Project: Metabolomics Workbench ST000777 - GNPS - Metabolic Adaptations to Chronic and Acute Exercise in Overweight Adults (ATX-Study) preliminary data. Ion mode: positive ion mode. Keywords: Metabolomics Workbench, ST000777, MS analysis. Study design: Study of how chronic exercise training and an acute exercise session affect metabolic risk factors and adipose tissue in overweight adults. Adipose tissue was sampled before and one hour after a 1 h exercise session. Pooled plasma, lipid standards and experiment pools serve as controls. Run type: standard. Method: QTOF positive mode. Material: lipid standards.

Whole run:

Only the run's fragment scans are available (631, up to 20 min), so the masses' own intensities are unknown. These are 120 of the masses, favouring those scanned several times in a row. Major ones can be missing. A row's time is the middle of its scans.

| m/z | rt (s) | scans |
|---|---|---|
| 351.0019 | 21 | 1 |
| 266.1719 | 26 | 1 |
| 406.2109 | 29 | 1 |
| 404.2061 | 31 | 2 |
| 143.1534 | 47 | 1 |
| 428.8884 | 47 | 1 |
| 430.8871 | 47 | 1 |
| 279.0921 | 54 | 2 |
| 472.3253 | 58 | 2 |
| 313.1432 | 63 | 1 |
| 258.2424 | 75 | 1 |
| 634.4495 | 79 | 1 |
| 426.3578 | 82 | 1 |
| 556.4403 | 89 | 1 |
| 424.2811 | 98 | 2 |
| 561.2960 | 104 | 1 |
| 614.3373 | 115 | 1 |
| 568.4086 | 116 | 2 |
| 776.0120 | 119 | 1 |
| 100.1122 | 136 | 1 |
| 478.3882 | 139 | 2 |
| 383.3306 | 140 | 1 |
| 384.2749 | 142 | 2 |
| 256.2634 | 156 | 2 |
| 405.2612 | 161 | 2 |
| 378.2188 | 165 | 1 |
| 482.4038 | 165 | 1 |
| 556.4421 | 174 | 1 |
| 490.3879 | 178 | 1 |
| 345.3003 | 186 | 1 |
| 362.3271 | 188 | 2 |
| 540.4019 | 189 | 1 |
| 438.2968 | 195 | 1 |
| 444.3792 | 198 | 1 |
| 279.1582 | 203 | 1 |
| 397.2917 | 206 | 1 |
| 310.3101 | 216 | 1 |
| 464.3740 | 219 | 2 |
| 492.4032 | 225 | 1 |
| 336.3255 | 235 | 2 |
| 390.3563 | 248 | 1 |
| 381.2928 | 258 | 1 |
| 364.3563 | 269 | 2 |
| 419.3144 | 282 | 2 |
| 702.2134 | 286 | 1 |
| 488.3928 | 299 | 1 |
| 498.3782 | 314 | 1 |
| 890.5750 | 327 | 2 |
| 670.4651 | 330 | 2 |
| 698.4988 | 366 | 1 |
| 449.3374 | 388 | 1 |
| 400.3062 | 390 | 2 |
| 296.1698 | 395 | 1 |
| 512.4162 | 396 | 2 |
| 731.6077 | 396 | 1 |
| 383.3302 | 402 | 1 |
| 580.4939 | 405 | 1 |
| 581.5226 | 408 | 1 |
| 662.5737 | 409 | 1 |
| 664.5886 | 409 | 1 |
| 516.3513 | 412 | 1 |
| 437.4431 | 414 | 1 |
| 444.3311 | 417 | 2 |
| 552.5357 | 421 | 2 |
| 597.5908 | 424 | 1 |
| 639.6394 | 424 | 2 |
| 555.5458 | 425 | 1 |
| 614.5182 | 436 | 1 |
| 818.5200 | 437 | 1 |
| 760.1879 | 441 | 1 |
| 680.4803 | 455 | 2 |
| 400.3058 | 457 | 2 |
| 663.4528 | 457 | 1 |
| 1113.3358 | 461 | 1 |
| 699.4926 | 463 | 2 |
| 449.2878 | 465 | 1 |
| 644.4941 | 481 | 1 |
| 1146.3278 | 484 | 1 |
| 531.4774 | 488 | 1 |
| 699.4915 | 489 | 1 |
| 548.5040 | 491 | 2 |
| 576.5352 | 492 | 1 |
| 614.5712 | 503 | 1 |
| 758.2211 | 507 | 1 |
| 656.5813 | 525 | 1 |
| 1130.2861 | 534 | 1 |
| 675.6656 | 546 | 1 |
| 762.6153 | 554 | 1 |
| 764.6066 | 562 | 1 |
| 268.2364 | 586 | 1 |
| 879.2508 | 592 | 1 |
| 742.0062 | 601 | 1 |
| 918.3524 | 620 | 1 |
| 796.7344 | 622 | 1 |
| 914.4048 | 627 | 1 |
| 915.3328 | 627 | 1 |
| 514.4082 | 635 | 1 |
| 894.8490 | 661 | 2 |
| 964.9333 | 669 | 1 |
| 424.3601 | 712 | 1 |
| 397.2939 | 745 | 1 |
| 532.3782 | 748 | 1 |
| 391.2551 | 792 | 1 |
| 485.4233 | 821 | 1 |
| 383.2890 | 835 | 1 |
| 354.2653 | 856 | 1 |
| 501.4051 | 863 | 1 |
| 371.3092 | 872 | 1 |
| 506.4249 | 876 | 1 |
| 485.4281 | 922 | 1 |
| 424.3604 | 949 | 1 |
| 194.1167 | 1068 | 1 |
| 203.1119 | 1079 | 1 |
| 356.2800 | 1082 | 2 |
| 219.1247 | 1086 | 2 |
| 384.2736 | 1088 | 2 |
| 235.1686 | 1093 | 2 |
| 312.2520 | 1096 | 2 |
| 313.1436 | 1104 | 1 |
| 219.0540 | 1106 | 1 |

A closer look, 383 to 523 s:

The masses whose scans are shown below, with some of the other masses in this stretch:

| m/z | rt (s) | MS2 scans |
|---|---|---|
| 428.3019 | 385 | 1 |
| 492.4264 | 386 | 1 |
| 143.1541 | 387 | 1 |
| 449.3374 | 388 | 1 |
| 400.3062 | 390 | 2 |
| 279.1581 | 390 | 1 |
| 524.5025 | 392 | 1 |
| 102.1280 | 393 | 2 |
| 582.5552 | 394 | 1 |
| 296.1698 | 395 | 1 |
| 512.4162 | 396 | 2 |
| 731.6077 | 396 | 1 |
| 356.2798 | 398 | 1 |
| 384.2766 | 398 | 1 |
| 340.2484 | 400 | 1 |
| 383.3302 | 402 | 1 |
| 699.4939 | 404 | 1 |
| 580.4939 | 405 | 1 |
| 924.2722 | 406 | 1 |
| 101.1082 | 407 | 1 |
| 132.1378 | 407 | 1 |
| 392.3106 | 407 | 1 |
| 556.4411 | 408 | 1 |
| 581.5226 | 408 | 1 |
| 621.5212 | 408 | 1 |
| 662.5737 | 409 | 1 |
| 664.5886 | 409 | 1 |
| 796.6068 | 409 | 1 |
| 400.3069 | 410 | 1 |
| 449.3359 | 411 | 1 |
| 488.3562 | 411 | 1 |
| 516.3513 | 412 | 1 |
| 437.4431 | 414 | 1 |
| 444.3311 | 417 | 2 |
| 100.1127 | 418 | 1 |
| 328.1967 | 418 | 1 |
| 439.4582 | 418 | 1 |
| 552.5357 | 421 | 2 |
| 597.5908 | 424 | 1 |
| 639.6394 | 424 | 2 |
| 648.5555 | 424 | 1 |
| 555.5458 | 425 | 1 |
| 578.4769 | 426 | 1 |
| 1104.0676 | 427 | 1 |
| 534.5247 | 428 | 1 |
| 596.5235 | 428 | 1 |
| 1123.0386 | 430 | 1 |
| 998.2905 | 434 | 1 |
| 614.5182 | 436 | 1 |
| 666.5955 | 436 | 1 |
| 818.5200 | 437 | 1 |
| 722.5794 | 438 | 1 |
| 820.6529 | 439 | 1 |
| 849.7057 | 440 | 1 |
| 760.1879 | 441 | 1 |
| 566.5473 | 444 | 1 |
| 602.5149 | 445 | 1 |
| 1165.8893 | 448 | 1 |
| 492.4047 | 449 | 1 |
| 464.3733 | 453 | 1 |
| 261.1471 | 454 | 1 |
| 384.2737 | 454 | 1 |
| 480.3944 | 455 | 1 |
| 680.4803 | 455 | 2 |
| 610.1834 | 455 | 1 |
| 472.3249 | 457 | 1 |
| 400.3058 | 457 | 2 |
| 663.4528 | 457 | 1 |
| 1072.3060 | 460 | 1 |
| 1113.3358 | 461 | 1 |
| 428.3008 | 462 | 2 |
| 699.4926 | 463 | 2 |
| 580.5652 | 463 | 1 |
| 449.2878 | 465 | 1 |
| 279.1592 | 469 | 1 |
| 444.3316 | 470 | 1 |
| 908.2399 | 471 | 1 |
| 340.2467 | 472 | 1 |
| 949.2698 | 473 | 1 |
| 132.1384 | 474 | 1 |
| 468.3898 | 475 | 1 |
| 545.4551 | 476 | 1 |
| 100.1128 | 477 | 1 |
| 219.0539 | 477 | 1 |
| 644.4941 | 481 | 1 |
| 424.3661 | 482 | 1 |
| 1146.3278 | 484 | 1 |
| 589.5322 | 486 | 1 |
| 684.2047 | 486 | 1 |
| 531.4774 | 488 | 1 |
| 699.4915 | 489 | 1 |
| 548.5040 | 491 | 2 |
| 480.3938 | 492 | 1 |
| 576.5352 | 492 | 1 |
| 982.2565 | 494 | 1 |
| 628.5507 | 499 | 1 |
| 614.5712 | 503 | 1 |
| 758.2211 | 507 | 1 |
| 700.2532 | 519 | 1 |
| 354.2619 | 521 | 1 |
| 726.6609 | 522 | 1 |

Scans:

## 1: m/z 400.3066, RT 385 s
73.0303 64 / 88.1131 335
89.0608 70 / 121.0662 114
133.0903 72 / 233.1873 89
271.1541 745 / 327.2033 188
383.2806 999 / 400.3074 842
The ion is C22H42NO5+.
Peak assignments: 271.1541: C14H23O5+ (C8H19N lost); 383.2806: C22H39O5+ (NH3 lost); 400.3074: precursor

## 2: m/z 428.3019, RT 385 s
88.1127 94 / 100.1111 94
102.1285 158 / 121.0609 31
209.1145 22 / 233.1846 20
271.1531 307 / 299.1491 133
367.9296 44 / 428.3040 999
Low-mass fragments fit 102.1285 C6H16N+, 100.1111 C6H14N+, 88.1127 C5H14N+.

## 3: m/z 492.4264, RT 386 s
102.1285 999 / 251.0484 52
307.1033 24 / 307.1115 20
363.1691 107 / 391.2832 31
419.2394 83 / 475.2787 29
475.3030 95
Low-mass fragments fit 102.1285 C6H16N+. Formula candidates: C27H58NO6+, score 0.16.

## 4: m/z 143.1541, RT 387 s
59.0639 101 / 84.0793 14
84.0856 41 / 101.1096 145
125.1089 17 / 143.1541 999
Best ion formula, uncertain: C8H19N2+. A better scan would help confirm this.

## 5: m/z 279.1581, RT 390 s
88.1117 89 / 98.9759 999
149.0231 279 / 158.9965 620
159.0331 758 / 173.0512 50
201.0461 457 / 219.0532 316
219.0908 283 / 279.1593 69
Reads as calcium adduct ion (CaC10H27N2O4+).

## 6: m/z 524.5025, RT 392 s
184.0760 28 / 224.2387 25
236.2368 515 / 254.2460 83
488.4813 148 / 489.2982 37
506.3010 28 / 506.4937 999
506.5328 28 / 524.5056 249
Probably Cer 33:1;O2, C33H65NO3, as [M+H]+.
Peak assignments: 236.2368: C16H30N+; 488.4813: C33H62NO+ (2 H2O lost); 506.4937: C33H64NO2+ (H2O lost); 524.5056: precursor

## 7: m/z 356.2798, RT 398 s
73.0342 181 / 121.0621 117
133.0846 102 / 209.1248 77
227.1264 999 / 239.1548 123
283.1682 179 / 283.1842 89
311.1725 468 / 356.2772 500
Best ion formula, uncertain: C20H38NO4+. A better scan would help confirm this.

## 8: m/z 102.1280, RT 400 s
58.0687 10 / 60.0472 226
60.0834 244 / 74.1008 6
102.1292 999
Best ion formula, uncertain: C6H16N+.

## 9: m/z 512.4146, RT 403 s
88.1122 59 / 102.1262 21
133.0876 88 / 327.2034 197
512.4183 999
Best ion formula, uncertain: C26H58NO8+. Class: Organooxygen compounds.
Peak assignments: 327.2034: C14H31O8+ (C12H27N lost); 512.4183: precursor

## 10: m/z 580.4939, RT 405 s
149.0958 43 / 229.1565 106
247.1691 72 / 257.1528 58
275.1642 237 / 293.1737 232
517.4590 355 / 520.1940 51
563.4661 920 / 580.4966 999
C35H66NO5+; most likely C35H62O5 as [M+NH4]+. No structure assigned.
Peak assignments: 149.0958: C10H13O+; 247.1691: C16H23O2+; 257.1528: C17H21O2+; 275.1642: C17H23O3+; 293.1737: C17H25O4+; 517.4590: C34H61O3+ (CH5NO2 lost); 563.4661: C35H63O5+ (NH3 lost); 580.4966: precursor

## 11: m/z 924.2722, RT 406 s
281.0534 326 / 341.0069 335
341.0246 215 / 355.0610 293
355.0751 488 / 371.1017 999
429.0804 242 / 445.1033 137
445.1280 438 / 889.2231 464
Likely siloxane background ion. A better scan would help confirm this.

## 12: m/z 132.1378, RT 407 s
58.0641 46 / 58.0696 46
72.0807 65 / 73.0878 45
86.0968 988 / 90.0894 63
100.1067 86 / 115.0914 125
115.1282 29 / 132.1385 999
C7H18NO+; most likely C7H17NO as [M+H]+. No structure assigned.
Peak assignments: 58.0641: C3H8N+ (C4H10O lost); 72.0807: C4H10N+ (C3H8O lost); 86.0968: C5H12N+ (C2H6O lost); 132.1385: precursor
Possible structures for C7H17NO [M+H]+ (probability): N-methyl-N-propylpropan-1-amine oxide, CCC[N+](C)([O-])CCC (in silico) (0.13); something else (0.87)

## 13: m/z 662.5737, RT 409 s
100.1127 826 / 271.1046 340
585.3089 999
Best ion formula, uncertain: C39H77NNaO5+. Another ion of the same compound would help confirm this.

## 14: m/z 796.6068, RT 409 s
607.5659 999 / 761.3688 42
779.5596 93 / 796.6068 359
C42H87NO10P+; most likely C42H83O10P as [M+NH4]+. No structure assigned.
Peak assignments: 607.5659: C39H75O4+; 796.6068: precursor

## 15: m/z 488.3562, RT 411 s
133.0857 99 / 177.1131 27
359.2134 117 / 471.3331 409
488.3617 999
Tentatively CC(C)(C)CC(C)(C)c1ccc(OCCOCCOCCOCCOCCOCCO)cc1 (C26H46O7, [M+NH4]+). A better scan would help confirm this.
Peak assignments: 471.3331: C26H47O7+ (NH3 lost); 488.3617: precursor
Possible structures for C26H46O7 [M+NH4]+ (probability): CC(C)(C)CC(C)(C)c1ccc(OCCOCCOCCOCCOCCOCCO)cc1 (0.67); something else (0.33)

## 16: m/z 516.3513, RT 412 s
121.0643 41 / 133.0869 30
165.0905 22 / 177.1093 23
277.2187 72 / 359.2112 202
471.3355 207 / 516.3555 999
Best ion formula, uncertain: C27H50NO8+.
Peak assignments: 121.0643: C8H9O+; 165.0905: C10H13O2+; 277.2187: C18H29O2+; 471.3355: C26H47O7+ (CH3NO lost); 516.3555: precursor
Possible structures for C27H46O8 [M+NH4]+ (probability): CC(C)(C)CC(C)(C)c1ccc(OCCOCCOCCOCCOCCOCCOC=O)cc1 (in silico) (0.17); something else (0.83)

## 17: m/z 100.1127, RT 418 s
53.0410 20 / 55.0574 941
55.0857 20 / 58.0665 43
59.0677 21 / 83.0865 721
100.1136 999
The ion is C6H14N+.

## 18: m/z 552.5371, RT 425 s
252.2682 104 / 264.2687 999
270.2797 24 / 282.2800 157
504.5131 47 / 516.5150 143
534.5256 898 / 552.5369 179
C35H69NO3, seen as [M+H]+: Cer 18:1;O2/17:0. Belongs to ceramide.
Peak assignments: 252.2682: C17H34N+; 264.2687: C18H34N+; 270.2797: C17H36NO+; 282.2800: C18H36NO+; 504.5131: C34H66NO+ (CH4O2 lost); 516.5150: C35H66NO+ (2 H2O lost); 534.5256: C35H68NO2+ (H2O lost); 552.5369: precursor

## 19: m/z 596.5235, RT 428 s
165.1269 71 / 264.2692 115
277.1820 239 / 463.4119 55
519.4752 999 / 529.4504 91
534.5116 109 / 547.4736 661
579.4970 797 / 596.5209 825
Best ion formula, uncertain: C36H70NO5+.
Peak assignments: 165.1269: C11H17O+; 264.2692: C18H34N+; 463.4119: C30H55O3+ (C6H15NO2 lost); 519.4752: C34H63O3+ (C2H7NO2 lost); 547.4736: C35H63O4+; 579.4970: C36H67O5+ (NH3 lost); 596.5209: precursor

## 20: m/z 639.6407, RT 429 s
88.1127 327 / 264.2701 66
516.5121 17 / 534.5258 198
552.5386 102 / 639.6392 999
Low-mass fragments fit 88.1127 C5H14N+. Formula candidates: C40H83N2O3+, score 0.12.

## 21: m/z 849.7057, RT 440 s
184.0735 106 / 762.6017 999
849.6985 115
The ion is C47H98N2O8P+.
Peak assignments: 184.0735: C5H15NO4P+; 762.6017: C42H85NO8P+ (C5H13N lost); 849.6985: precursor

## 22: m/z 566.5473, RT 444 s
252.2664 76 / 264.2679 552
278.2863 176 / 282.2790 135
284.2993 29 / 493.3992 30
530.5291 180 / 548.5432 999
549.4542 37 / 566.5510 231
Level 3: Cer 36:1;O2 | C36H71NO3 | [M+H]+.
Peak assignments: 264.2679: C18H34N+; 278.2863: C19H36N+; 282.2790: C18H36NO+; 530.5291: C36H68NO+ (2 H2O lost); 548.5432: C36H70NO2+ (H2O lost); 566.5510: precursor

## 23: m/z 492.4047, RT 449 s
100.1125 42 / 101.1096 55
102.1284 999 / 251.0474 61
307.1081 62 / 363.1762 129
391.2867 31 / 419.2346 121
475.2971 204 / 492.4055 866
Low-mass fragments fit 102.1284 C6H16N+. Formula candidates: C30H54NO4+, score 0.38.

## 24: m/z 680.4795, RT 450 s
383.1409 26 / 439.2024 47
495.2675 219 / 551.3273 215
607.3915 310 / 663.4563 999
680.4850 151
[M+NH4]+ of C42H63O4P, probably Tris(2,4-di-tert-butylphenyl)phosphate, CC(C)(C)c1ccc(OP(=O)(Oc2ccc(C(C)(C)C)cc2C(C)(C)C)Oc2ccc(C(C)(C)C)cc2C(C)(C)C)c(C(C)(C)C)c1.
Peak assignments: 439.2024: C26H32O4P+; 495.2675: C30H40O4P+ (C12H27N lost); 551.3273: C34H48O4P+ (C8H19N lost); 607.3915: C38H56O4P+ (C4H11N lost); 663.4563: C42H64O4P+ (NH3 lost); 680.4850: precursor
Possible structures for C42H63O4P [M+NH4]+ (probability): Tris(2,4-di-tert-butylphenyl)phosphate, CC(C)(C)c1ccc(OP(=O)(Oc2ccc(C(C)(C)C)cc2C(C)(C)C)Oc2ccc(C(C)(C)C)cc2C(C)(C)C)c(C(C)(C)C)c1 (0.73); tris(3,5-ditert-butylphenyl) phosphate, CC(C)(C)c1cc(OP(=O)(Oc2cc(C(C)(C)C)cc(C(C)(C)C)c2)Oc2cc(C(C)(C)C)cc(C(C)(C)C)c2)cc(C(C)(C)C)c1 (0.04); something else (0.23)

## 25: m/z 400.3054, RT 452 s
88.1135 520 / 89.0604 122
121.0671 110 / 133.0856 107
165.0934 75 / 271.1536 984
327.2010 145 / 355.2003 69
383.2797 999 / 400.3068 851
Best ion formula, uncertain: C22H42NO5+. A better scan would help confirm this.
Peak assignments: 271.1536: C14H23O5+ (C8H19N lost); 383.2797: C22H39O5+ (NH3 lost); 400.3068: precursor
Possible structures for C22H38O5 [M+NH4]+ (probability): Triton X-45(n=4), CC(C)(C)CC(C)(C)c1ccc(OCCOCCOCCOCCO)cc1 (0.27); something else (0.73)

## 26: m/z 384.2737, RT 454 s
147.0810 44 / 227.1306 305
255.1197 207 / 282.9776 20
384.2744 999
Best ion formula, uncertain: C21H38NO5+. A better scan would help confirm this.

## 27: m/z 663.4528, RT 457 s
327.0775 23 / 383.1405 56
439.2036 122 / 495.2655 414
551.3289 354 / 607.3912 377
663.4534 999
Comes out with scan 24, and together they fit one molecule, C42H63O4P, as [M+NH4]+ there and [M+H]+ here. Tris(2,4-di-tert-butylphenyl)phosphate, C42H63O4P, [M+H]+, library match (level 2). SMILES CC(C)(C)c1ccc(OP(=O)(Oc2ccc(C(C)(C)C)cc2C(C)(C)C)Oc2ccc(C(C)(C)C)cc2C(C)(C)C)c(C(C)(C)C)c1.
Peak assignments: 383.1405: C22H24O4P+; 439.2036: C26H32O4P+; 495.2655: C30H40O4P+ (C12H24 lost); 551.3289: C34H48O4P+ (C8H16 lost); 607.3912: C38H56O4P+ (C4H8 lost); 663.4534: precursor

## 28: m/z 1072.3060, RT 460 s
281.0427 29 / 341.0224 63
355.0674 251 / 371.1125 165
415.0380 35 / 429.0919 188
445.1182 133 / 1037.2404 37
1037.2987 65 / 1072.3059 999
Likely siloxane background ion. A better scan would help confirm this.

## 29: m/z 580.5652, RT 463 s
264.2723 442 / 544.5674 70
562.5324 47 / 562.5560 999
Probably Cer 37:1;O2, C37H73NO3, as [M+H]+.
Peak assignments: 562.5560: C37H72NO2+ (H2O lost)

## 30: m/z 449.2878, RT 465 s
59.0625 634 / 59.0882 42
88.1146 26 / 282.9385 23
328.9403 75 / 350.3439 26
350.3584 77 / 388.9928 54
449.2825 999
Best ion formula, uncertain: C24H42NaO6+. Another ion of the same compound would help confirm this.

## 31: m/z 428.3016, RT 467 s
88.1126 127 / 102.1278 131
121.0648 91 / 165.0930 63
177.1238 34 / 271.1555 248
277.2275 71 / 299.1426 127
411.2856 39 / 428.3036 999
Low-mass fragments fit 102.1278 C6H16N+, 88.1126 C5H14N+.

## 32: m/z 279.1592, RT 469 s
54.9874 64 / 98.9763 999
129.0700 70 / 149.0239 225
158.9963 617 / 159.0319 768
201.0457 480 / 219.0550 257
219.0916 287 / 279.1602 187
Reads as calcium adduct ion (CaC10H27N2O4+).

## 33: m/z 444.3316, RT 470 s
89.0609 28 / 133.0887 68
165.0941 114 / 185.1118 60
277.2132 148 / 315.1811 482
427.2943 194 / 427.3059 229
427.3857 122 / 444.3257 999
Losses from the precursor: NH3 to 427.3059. Low-mass fragments fit 89.0609 C4H9O2+.

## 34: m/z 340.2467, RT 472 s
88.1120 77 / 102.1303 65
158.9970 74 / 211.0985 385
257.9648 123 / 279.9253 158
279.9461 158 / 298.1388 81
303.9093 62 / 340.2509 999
Best ion formula, uncertain: C19H34NO4+.

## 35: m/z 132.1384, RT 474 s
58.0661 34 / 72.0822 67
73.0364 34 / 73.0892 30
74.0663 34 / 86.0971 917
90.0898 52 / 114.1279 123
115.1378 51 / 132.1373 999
C7H18NO+; most likely C7H17NO as [M+H]+. No structure assigned. Class: Organonitrogen compounds.
Peak assignments: 86.0971: C5H12N+ (C2H6O lost); 114.1279: C7H16N+ (H2O lost); 132.1373: precursor

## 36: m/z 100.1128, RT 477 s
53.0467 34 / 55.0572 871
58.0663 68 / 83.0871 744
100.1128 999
The ion is C6H14N+.

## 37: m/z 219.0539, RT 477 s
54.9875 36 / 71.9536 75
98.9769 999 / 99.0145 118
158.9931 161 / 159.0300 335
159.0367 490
Likely metal adduct ion.

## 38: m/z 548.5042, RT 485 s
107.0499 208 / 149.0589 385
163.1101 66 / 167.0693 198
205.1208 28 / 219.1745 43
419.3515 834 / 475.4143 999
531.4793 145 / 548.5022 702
Likely Irganox 1076, CCCCCCCCCCCCCCCCCCOC(=O)CCc1cc(C(C)(C)C)c(O)c(C(C)(C)C)c1 or a close isomer (C35H62O3, [M+NH4]+).
Peak assignments: 107.0499: C7H7O+; 149.0589: C9H9O2+; 167.0693: C9H11O3+; 219.1745: C15H23O+; 419.3515: C27H47O3+ (C8H19N lost); 475.4143: C31H55O3+ (C4H11N lost); 531.4793: C35H63O3+ (NH3 lost); 548.5022: precursor
Possible structures for C35H62O3 [M+NH4]+ (probability): Irganox 1076, CCCCCCCCCCCCCCCCCCOC(=O)CCc1cc(C(C)(C)C)c(O)c(C(C)(C)C)c1 (0.43); octadecyl 3-(2,3-ditert-butyl-4-hydroxyphenyl)propanoate, CCCCCCCCCCCCCCCCCCOC(=O)CCc1ccc(O)c(C(C)(C)C)c1C(C)(C)C (0.03); something else (0.54)

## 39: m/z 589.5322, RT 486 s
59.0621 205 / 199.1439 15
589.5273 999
Best ion formula, uncertain: C37H69N2O3+. Another ion of the same compound would help confirm this.

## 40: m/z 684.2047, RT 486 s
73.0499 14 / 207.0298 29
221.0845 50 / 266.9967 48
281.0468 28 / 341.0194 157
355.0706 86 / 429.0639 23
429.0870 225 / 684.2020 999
Likely siloxane background ion.

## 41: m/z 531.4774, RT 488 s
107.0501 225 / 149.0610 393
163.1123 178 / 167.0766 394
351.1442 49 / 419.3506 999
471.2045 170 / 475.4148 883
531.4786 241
Comes out with scan 38, and together they fit one molecule, C35H62O3, as [M+NH4]+ there and [M+H]+ here. Likely Irganox 1076, CCCCCCCCCCCCCCCCCCOC(=O)CCc1cc(C(C)(C)C)c(O)c(C(C)(C)C)c1 or a close isomer (C35H62O3, [M+H]+). Class: Fatty Acyls.
Peak assignments: 107.0501: C7H7O+; 149.0610: C9H9O2+; 163.1123: C11H15O+; 419.3506: C27H47O3+ (C8H16 lost); 475.4148: C31H55O3+ (C4H8 lost); 531.4786: precursor

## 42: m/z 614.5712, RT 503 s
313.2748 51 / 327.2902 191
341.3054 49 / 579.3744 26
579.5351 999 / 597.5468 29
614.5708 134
Best ion formula, uncertain: C37H76NO5+.
Peak assignments: 313.2748: C19H37O3+; 327.2902: C20H39O3+; 341.3054: C21H41O3+; 579.5351: C37H71O4+ (H2O + NH3 lost); 614.5708: precursor

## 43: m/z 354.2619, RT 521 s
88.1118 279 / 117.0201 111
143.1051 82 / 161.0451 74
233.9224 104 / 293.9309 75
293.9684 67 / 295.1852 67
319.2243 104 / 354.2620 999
Losses from the precursor: H2O + NH3 to 319.2243. Low-mass fragments fit 88.1118 C5H14N+.

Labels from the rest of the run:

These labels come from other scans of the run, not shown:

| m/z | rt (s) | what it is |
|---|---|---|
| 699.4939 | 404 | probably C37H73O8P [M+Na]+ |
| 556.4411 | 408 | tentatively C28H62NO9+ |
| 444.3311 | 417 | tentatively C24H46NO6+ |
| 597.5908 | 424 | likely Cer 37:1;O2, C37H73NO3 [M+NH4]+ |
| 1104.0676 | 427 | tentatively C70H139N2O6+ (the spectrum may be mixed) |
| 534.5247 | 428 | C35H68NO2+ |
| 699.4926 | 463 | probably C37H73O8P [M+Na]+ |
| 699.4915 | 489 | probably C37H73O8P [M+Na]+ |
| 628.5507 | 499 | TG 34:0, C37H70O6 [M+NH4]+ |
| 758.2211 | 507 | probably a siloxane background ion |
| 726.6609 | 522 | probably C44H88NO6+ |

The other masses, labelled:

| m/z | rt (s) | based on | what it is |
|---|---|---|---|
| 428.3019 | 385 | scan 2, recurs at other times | unlabelled (perhaps background, or a peak's tail) |
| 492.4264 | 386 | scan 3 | unlabelled |
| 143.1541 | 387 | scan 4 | tentatively C8H19N2+ |
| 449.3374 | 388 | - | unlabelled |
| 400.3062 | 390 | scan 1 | C22H42NO5+ |
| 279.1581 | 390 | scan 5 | probably a calcium adduct ion |
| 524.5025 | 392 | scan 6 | likely Cer 33:1;O2, C33H65NO3 [M+H]+ |
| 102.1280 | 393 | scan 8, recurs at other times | tentatively C6H16N+ (perhaps background, or a peak's tail) |
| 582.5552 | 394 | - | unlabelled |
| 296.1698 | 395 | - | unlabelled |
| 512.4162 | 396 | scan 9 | tentatively C26H58NO8+ |
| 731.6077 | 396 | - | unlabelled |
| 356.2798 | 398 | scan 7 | tentatively C20H38NO4+ |
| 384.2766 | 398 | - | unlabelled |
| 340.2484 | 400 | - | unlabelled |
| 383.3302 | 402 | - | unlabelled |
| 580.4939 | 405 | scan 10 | probably C35H62O5 [M+NH4]+ |
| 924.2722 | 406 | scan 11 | probably a siloxane background ion |
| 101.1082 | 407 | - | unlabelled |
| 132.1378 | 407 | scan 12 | probably C7H17NO [M+H]+ |
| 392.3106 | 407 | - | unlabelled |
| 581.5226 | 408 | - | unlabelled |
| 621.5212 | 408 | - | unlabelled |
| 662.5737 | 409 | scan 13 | tentatively C39H77NNaO5+ |
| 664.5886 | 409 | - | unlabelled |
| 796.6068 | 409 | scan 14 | probably C42H83O10P [M+NH4]+ |
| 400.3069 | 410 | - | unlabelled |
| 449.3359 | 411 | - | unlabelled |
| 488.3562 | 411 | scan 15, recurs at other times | tentatively CC(C)(C)CC(C)(C)c1ccc(OCCOCCOCCOCCOCCOCCO)cc1, C26H46O7 [M+NH4]+, usually a lab contaminant (perhaps background, or a peak's tail) |
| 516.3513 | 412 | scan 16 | tentatively C27H50NO8+ |
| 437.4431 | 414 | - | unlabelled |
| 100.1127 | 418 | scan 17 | probably C6H14N+ |
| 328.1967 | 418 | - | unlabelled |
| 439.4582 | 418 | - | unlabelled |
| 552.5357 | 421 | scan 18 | putatively Cer 18:1;O2/17:0, C35H69NO3 [M+H]+ |
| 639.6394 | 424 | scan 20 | unlabelled |
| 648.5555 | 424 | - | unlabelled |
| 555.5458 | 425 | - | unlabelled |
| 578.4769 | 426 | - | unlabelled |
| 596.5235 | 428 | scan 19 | tentatively C36H70NO5+ |
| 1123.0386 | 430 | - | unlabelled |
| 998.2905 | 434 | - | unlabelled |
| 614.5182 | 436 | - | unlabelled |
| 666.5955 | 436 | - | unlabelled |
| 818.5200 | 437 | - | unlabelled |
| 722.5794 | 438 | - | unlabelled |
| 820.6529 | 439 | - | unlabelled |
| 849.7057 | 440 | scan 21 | C47H98N2O8P+ |
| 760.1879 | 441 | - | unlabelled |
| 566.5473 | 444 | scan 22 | Cer 36:1;O2, C36H71NO3 [M+H]+ |
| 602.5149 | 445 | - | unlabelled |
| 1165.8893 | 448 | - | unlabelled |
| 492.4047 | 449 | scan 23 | unlabelled |
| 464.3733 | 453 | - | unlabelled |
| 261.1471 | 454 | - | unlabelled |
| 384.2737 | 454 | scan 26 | tentatively C21H38NO5+ |
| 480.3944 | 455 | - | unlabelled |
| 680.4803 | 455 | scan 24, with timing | probably [M+NH4]+ of the molecule that gives 663.4528 (putatively Tris(2,4-di-tert-butylphenyl)phosphate), usually a lab contaminant |
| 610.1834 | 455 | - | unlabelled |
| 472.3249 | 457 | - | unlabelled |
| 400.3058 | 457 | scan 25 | tentatively C22H42NO5+ |
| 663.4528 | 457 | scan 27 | putatively Tris(2,4-di-tert-butylphenyl)phosphate, C42H63O4P [M+H]+, usually a lab contaminant |
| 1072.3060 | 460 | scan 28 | probably a siloxane background ion |
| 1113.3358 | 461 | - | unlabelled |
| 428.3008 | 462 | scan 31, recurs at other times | unlabelled (perhaps background, or a peak's tail) |
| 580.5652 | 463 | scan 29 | likely Cer 37:1;O2, C37H73NO3 [M+H]+ |
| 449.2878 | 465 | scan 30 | tentatively C24H42NaO6+ |
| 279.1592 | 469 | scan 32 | probably a calcium adduct ion |
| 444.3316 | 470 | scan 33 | unlabelled |
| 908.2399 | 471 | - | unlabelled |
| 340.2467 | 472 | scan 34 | tentatively C19H34NO4+ |
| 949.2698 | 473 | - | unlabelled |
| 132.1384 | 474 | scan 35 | probably C7H17NO [M+H]+ |
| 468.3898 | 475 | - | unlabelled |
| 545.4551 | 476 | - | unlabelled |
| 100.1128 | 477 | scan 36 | probably C6H14N+ |
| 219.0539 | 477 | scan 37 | probably a metal adduct ion |
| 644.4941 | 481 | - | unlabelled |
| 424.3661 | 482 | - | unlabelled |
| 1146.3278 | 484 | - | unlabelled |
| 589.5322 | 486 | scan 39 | tentatively C37H69N2O3+ |
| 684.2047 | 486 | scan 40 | probably a siloxane background ion |
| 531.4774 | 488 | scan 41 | likely Irganox 1076 or an isomer, C35H62O3 [M+H]+, usually a lab contaminant |
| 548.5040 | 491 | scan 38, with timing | probably [M+NH4]+ of the molecule that gives 531.4774 (likely Irganox 1076 or an isomer), usually a lab contaminant |
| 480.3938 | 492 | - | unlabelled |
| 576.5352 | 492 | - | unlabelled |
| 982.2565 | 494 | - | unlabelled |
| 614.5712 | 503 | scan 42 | tentatively C37H76NO5+ |
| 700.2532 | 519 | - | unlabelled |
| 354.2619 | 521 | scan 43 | unlabelled |

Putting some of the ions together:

- At 457 s, 2 masses probably come from one molecule, putatively Tris(2,4-di-tert-butylphenyl)phosphate (C42H63O4P), usually a lab contaminant: 663.4528 [M+H]+ and 680.4803 [M+NH4]+.
- At 488 s, 2 masses probably come from one molecule, likely Irganox 1076 or an isomer (C35H62O3), usually a lab contaminant: 531.4774 [M+H]+ and 548.5040 [M+NH4]+.